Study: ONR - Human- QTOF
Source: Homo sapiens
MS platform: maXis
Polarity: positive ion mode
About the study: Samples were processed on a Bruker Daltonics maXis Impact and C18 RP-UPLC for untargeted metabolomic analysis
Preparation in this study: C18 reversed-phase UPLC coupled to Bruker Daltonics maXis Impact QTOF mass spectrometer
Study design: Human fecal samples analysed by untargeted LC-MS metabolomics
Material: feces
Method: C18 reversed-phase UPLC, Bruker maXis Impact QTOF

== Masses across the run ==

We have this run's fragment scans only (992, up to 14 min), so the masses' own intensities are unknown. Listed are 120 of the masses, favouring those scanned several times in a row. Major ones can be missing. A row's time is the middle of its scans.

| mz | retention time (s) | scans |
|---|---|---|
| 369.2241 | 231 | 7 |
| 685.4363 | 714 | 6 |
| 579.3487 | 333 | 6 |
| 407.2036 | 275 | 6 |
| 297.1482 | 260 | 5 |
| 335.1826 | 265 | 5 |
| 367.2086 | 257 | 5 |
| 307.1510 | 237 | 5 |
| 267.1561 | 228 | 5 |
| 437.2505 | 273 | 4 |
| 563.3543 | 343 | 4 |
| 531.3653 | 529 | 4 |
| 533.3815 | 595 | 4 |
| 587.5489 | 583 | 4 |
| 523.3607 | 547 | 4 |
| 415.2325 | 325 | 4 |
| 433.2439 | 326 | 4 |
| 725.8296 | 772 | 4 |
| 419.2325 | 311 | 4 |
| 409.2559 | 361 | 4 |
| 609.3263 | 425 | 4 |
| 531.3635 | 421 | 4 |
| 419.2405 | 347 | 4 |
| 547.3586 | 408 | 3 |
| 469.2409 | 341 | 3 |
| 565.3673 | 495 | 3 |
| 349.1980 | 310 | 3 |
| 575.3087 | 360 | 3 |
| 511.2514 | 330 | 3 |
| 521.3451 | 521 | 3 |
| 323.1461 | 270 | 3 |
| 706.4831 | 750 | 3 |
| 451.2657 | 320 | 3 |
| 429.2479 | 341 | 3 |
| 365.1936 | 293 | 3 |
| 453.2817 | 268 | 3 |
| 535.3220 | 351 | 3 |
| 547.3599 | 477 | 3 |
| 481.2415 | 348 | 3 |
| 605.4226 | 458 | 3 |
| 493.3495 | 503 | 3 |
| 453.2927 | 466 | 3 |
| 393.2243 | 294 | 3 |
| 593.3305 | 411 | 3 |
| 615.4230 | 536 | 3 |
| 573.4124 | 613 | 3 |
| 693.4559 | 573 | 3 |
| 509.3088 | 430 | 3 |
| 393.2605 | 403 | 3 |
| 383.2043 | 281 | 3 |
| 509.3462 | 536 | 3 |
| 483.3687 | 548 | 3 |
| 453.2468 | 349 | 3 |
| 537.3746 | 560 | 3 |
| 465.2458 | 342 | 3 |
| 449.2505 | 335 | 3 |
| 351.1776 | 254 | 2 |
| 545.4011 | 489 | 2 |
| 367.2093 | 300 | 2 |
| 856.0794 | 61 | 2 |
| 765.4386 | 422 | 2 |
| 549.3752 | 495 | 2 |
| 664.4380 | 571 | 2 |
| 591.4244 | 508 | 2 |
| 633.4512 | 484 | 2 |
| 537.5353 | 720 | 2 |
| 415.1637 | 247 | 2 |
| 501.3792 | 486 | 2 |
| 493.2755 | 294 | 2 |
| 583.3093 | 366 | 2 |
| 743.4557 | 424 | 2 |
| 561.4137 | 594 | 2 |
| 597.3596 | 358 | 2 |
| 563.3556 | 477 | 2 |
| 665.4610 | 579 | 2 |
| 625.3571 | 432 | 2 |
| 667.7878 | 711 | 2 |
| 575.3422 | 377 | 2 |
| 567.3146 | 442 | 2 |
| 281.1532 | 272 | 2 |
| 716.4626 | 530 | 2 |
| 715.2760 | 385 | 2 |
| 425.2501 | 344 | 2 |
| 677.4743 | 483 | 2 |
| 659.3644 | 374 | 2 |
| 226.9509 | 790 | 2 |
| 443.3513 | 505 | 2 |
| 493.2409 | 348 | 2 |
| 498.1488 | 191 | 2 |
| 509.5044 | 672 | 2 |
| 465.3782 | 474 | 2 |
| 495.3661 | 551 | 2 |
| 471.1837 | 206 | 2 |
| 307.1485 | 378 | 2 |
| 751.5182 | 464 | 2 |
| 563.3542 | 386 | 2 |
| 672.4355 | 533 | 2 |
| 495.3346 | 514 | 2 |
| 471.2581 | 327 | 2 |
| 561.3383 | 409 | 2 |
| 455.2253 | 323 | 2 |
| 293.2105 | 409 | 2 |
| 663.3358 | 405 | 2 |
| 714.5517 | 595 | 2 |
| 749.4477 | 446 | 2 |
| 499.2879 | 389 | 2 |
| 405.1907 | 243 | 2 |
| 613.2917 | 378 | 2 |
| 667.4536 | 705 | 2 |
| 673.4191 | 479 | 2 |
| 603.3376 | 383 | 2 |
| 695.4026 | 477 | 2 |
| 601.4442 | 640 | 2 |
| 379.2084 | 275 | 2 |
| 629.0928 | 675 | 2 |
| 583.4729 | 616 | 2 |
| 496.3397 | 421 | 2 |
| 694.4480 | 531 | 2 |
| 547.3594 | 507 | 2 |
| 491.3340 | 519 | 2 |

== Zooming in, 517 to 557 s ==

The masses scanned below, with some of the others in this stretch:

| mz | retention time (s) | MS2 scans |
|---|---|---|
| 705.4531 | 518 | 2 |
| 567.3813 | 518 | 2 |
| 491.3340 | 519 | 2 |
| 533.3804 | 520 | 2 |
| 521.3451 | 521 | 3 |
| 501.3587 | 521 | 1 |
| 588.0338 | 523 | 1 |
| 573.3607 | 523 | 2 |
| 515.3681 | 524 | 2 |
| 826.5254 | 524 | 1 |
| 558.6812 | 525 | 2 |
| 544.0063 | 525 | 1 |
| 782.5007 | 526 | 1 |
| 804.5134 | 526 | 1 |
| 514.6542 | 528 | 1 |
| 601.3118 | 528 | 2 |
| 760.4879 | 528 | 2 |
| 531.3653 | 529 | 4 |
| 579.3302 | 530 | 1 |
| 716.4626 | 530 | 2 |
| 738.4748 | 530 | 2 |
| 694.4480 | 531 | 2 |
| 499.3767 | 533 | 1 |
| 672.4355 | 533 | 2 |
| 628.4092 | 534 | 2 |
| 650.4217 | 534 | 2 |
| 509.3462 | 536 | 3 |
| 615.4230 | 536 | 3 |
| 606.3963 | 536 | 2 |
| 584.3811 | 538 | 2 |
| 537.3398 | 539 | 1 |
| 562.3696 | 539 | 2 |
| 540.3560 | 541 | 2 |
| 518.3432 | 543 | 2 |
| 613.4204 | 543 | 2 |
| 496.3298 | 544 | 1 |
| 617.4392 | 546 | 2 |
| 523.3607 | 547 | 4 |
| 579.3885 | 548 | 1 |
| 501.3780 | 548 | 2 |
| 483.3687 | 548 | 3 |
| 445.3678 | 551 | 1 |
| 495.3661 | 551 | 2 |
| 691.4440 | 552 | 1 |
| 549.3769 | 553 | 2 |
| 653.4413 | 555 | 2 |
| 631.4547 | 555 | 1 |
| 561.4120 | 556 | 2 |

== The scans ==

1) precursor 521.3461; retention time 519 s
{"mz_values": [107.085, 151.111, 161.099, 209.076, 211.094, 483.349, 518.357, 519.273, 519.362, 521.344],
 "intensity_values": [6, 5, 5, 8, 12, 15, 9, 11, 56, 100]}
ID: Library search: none. Formula: undetermined. Low-mass fragments fit 107.085 C8H11+.

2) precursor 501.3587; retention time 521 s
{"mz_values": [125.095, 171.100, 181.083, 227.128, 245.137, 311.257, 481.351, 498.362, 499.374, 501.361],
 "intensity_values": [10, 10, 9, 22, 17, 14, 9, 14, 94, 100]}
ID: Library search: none. Formula: undetermined.

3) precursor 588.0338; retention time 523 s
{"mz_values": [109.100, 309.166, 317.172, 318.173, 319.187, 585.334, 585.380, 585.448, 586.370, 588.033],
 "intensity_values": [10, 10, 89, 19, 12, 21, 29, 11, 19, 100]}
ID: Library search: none. Formula: undetermined.

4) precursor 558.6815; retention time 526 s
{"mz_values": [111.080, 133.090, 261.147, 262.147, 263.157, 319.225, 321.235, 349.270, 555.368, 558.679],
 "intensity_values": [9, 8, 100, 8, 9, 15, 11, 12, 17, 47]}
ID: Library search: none. Formula: undetermined.

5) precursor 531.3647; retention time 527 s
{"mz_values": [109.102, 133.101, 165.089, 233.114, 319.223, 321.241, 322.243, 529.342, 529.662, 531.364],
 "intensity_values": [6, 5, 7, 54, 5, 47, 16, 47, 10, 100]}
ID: Assigned ions: 321.241 C18H34NaO3+, 233.114 C12H18NaO3+, 165.089 C8H14NaO2+, 133.101 C10H13+. Likely formula C30H52O6 ([M+Na]+, ion C30H52NaO6+).

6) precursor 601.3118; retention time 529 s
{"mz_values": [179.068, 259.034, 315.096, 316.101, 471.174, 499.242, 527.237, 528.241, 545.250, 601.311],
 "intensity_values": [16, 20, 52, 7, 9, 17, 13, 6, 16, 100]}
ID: Peaks explained: 315.096 C12H21NaO6P+, 259.034 C8H13NaO6P+. Likely formula C28H51O10P ([M+Na]+, ion C28H51NaO10P+).

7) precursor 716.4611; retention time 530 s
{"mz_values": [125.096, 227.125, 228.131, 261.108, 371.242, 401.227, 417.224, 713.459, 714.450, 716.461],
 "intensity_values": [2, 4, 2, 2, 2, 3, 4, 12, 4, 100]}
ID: Best ion formula, uncertain: C34H70NO12S+. A better scan would help confirm this.

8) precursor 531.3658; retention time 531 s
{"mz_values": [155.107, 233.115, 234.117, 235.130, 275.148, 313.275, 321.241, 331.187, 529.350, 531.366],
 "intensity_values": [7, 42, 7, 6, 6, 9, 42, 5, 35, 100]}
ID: Fragment formulas: 321.241 C18H34NaO3+, 313.275 C19H37O3+, 275.148 C13H23O6+, 235.130 C12H20NaO3+, 233.115 C12H18NaO3+, 155.107 C9H15O2+. Likely formula C30H52O6 ([M+Na]+, ion C30H52NaO6+).

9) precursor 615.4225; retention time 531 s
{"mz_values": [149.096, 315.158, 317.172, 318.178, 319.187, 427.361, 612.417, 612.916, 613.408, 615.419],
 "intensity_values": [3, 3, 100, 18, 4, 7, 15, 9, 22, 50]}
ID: Peaks explained: 319.187 C17H28NaO4+, 317.172 C17H26NaO4+. Best ion formula, uncertain: C35H60NaO7+.
Candidates for C35H60O7 [M+Na]+, with the chance of each: CCCCCCCCC(O)C1CCC(C2CCC(C(O)CCCCC(=O)CCCCCCCC3=CC(C)OC3=O)O2)O1, p=0.06 | CCCCCCCCCCCCC(O)C1CCC(C(O)CCCCC(=O)CC2CCCC(CC3=CC(C)OC3=O)O2)O1, p=0.05 | CCCCCCCCCCCCC(O)C1CCC(C(O)CCCCCC(=O)CC2CCC(CC3=CC(C)OC3=O)O2)O1, p=0.04 | other, p=0.85

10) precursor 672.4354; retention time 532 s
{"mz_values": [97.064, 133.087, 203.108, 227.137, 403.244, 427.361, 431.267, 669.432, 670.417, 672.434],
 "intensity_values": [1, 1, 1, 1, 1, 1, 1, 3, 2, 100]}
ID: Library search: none. Formula: undetermined.

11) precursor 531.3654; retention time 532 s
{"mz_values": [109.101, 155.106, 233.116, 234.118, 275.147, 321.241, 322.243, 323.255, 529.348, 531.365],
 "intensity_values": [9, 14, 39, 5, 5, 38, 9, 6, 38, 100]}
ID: Likely formula C30H52O6 ([M+Na]+, ion C30H52NaO6+).

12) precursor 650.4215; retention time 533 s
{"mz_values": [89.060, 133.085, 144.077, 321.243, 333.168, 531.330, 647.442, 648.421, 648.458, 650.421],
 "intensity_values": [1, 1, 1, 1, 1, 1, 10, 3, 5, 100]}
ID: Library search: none. Formula: undetermined. Low-mass fragments fit 144.077 C5H10N3O2+, 89.060 C4H9O2+.

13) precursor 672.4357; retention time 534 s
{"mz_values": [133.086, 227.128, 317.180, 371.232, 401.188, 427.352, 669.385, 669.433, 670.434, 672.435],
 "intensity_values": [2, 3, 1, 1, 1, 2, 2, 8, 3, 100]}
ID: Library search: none. Formula: undetermined. Low-mass fragments fit 133.086 C6H13O3+.

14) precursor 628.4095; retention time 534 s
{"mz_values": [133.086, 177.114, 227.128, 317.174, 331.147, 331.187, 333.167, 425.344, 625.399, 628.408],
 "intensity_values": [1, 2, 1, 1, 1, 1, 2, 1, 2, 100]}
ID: Best ion formula, uncertain: C30H62NO10S+. A better scan would help confirm this.

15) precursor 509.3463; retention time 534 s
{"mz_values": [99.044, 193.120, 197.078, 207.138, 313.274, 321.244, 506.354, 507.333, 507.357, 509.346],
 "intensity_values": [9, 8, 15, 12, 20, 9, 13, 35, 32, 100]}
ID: Best ion formula, uncertain: C29H49O7+. A better scan would help confirm this.

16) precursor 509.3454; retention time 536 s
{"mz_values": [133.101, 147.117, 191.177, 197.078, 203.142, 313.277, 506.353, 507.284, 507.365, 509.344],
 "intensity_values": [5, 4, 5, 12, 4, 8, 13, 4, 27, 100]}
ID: Best ion formula, uncertain: C27H50NaO7+. A better scan would help confirm this.

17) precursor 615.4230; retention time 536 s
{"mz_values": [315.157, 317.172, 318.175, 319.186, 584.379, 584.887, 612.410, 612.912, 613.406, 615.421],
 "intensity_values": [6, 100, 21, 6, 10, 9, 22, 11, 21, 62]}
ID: Assigned ions: 317.172 C17H26NaO4+, 315.157 C17H24NaO4+. Best ion formula, uncertain: C35H60NaO7+.
Candidates for C35H60O7 [M+Na]+, with the chance of each: CCCCCCCCC(O)C1CCC(C2CCC(C(O)CCCCC(=O)CCCCCCCC3=CC(C)OC3=O)O2)O1, p=0.06 | CCCCCCCCCCCCC(O)C1CCC(C(O)CCCCC(=O)CC2CCCC(CC3=CC(C)OC3=O)O2)O1, p=0.05 | CCCCCCCCCCCCC(O)C1CCC(C(O)CCCCCC(=O)CC2CCC(CC3=CC(C)OC3=O)O2)O1, p=0.04 | other, p=0.85

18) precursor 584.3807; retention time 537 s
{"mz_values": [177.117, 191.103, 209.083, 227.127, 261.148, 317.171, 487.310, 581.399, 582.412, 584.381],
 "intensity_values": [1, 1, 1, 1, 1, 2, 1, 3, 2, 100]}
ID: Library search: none. Formula: undetermined.

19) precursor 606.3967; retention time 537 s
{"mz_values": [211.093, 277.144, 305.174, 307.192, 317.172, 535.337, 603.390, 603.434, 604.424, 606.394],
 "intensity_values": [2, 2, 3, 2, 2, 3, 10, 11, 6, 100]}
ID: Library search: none. Formula: undetermined.

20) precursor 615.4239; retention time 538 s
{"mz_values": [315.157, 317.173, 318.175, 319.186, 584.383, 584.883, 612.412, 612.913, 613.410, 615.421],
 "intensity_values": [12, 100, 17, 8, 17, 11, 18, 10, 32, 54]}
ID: Peaks explained: 317.173 C17H26NaO4+, 315.157 C17H24NaO4+. Best ion formula, uncertain: C35H60NaO7+.
Candidates for C35H60O7 [M+Na]+, with the chance of each: CCCCCCCCC(O)C1CCC(C2CCC(C(O)CCCCC(=O)CCCCCCCC3=CC(C)OC3=O)O2)O1, p=0.06 | CCCCCCCCCCCCC(O)C1CCC(C(O)CCCCC(=O)CC2CCCC(CC3=CC(C)OC3=O)O2)O1, p=0.05 | CCCCCCCCCCCCC(O)C1CCC(C(O)CCCCCC(=O)CC2CCC(CC3=CC(C)OC3=O)O2)O1, p=0.04 | other, p=0.85

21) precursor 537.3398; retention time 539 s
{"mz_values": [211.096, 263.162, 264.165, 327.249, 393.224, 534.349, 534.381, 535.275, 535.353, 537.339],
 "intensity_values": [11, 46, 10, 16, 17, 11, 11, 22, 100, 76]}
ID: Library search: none. Formula: undetermined.

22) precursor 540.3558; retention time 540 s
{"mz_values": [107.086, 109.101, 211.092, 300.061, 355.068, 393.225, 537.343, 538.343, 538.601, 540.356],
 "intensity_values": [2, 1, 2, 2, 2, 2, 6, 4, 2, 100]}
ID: Best ion formula, uncertain: C26H54NO8S+. A better scan would help confirm this.

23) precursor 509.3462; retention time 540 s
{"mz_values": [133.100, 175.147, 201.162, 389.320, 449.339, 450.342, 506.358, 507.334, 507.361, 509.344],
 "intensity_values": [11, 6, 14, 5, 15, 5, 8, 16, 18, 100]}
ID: Best ion formula, uncertain: C29H49O7+.

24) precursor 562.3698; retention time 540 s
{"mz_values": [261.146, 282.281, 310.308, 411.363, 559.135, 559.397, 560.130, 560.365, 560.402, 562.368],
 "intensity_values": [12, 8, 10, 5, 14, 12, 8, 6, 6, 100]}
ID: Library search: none. Formula: undetermined.

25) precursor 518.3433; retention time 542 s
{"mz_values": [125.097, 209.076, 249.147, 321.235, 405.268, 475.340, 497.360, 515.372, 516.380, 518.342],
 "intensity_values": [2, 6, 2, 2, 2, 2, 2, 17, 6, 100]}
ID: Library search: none. Formula: undetermined.

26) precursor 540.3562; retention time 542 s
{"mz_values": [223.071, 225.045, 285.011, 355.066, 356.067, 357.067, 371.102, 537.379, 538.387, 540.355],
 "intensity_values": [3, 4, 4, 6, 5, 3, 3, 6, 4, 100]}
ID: Best ion formula, uncertain: C26H54NO8S+. A better scan would help confirm this.

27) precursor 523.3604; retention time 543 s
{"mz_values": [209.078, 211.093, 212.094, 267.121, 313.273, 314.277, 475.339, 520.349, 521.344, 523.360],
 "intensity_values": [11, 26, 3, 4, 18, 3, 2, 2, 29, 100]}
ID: Assigned product ions: 313.273 C19H37O3+, 267.121 C12H20NaO5+, 211.093 C9H16NaO4+, 209.078 C9H14NaO4+. Ion formula C28H52NaO7+; adduct and structure open. Class: Glycerolipids.

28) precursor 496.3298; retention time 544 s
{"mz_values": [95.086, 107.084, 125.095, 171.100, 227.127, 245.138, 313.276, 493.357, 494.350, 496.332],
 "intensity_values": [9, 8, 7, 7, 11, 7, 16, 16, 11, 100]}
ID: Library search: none. Formula: undetermined. Low-mass fragments fit 95.086 C7H11+.

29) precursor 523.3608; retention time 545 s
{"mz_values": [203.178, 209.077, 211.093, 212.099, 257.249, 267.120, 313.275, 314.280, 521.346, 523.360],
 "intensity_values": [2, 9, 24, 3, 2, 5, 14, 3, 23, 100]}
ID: Peaks explained: 313.275 C19H37O3+, 209.077 C9H14NaO4+. Ion formula C28H52NaO7+; adduct and structure open.

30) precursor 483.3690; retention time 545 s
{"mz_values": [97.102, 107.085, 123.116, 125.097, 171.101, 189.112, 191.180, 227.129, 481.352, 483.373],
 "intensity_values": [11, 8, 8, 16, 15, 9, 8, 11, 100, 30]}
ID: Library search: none. Formula candidates: C28H51O6+ 0.12. Low-mass fragments fit 107.085 C8H11+.

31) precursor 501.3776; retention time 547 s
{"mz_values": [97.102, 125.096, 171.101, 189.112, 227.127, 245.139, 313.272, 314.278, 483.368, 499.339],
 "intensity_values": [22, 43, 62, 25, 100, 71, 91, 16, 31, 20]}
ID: Peaks explained: 313.272 C19H37O3+, 245.139 C12H21O5+, 227.127 C12H19O4+, 171.101 C9H15O3+. Best ion formula, uncertain: C28H53O7+.

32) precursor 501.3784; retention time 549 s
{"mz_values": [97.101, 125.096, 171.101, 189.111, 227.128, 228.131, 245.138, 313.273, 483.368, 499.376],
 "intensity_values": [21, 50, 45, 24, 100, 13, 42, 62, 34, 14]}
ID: Peaks explained: 313.273 C19H37O3+, 227.128 C12H19O4+, 171.101 C9H15O3+, 125.096 C8H13O+. Best ion formula, uncertain: C28H53O7+.

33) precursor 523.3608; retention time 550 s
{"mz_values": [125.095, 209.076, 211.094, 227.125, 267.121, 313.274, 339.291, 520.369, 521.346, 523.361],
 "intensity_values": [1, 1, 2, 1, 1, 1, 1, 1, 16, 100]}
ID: Fragment formulas: 267.121 C12H20NaO5+, 211.094 C9H16NaO4+. Ion formula C28H52NaO7+; adduct and structure open.

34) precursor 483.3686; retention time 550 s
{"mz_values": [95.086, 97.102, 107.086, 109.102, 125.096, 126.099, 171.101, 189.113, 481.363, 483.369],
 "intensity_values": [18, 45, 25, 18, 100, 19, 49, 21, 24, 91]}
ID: Best ion formula, uncertain: C28H51O6+. This ion alone may not settle the call.

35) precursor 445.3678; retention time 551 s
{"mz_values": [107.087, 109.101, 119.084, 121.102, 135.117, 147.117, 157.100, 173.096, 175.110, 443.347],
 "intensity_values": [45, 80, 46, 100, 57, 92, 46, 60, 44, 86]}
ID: Assigned product ions: 147.117 C11H15+, 121.102 C9H13+. Ion formula C29H49O3+; adduct and structure open.

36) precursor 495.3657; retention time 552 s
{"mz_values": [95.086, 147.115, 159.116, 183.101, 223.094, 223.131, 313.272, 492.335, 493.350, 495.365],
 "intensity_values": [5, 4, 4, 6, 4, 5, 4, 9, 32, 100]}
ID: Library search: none. Formula: undetermined. Low-mass fragments fit 159.116 C12H15+, 95.086 C7H11+.

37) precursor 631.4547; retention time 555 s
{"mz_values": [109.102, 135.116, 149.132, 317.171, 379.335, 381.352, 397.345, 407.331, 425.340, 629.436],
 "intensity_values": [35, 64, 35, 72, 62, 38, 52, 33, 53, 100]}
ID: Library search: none. Formula: undetermined. Low-mass fragments fit 149.132 C11H17+.

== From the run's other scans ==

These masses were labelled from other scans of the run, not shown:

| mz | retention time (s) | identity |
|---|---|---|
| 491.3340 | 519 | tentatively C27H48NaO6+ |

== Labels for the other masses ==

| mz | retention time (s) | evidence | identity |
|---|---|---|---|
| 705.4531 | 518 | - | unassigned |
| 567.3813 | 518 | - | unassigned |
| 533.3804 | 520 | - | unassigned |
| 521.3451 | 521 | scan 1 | unassigned |
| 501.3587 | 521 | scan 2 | unassigned |
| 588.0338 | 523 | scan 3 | unassigned |
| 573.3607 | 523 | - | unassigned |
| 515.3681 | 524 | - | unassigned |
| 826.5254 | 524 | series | probably an ethoxylated polymer, one of a series 44.026 Da apart in neutral mass |
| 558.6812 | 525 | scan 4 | unassigned |
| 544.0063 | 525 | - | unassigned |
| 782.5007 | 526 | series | probably an ethoxylated polymer, one of a series 44.026 Da apart in neutral mass |
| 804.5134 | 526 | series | probably an ethoxylated polymer, one of a series 44.026 Da apart in neutral mass |
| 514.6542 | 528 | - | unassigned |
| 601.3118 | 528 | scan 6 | probably C28H51O10P [M+Na]+ |
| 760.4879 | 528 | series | probably an ethoxylated polymer, one of a series 44.026 Da apart in neutral mass |
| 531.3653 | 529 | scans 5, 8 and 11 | probably C30H52O6 [M+Na]+ |
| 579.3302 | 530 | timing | probably [M+H]+ of the molecule that gives 601.3118 (C28H51O10P) |
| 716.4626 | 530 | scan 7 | tentatively C34H70NO12S+, in a PEG-type series, so probably a contaminant |
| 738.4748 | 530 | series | probably an ethoxylated polymer, one of a series 44.026 Da apart in neutral mass |
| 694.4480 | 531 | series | probably an ethoxylated polymer, one of a series 44.026 Da apart in neutral mass |
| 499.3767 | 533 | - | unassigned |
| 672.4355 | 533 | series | probably an ethoxylated polymer, one of a series 44.026 Da apart in neutral mass |
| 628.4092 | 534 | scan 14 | tentatively C30H62NO10S+, in a PEG-type series, so probably a contaminant |
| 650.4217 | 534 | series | probably an ethoxylated polymer, one of a series 44.026 Da apart in neutral mass |
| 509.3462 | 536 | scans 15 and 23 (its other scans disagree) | tentatively C29H49O7+ |
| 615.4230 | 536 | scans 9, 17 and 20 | tentatively C35H60NaO7+ |
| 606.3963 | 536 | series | probably an ethoxylated polymer, one of a series 44.026 Da apart in neutral mass |
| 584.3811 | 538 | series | probably an ethoxylated polymer, one of a series 44.026 Da apart in neutral mass |
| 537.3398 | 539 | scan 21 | unassigned |
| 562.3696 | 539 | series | probably an ethoxylated polymer, one of a series 44.026 Da apart in neutral mass |
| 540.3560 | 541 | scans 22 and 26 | tentatively C26H54NO8S+, in a PEG-type series, so probably a contaminant |
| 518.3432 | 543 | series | probably an ethoxylated polymer, one of a series 44.026 Da apart in neutral mass |
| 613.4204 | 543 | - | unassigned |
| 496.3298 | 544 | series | probably an ethoxylated polymer, one of a series 44.026 Da apart in neutral mass |
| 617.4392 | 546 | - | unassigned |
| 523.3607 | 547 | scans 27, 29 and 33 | C28H52NaO7+ |
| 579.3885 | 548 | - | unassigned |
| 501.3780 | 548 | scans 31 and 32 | tentatively C28H53O7+ |
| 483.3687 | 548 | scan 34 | tentatively C28H51O6+ |
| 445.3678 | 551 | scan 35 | probably C29H49O3+ |
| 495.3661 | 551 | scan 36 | unassigned |
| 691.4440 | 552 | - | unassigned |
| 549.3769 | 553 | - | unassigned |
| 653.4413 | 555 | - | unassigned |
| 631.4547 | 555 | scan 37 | unassigned |
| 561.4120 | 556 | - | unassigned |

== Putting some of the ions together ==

- At 528 s, 2 masses probably come from one molecule, C28H51O10P: 601.3118 [M+Na]+ and 579.3302 [M+H]+.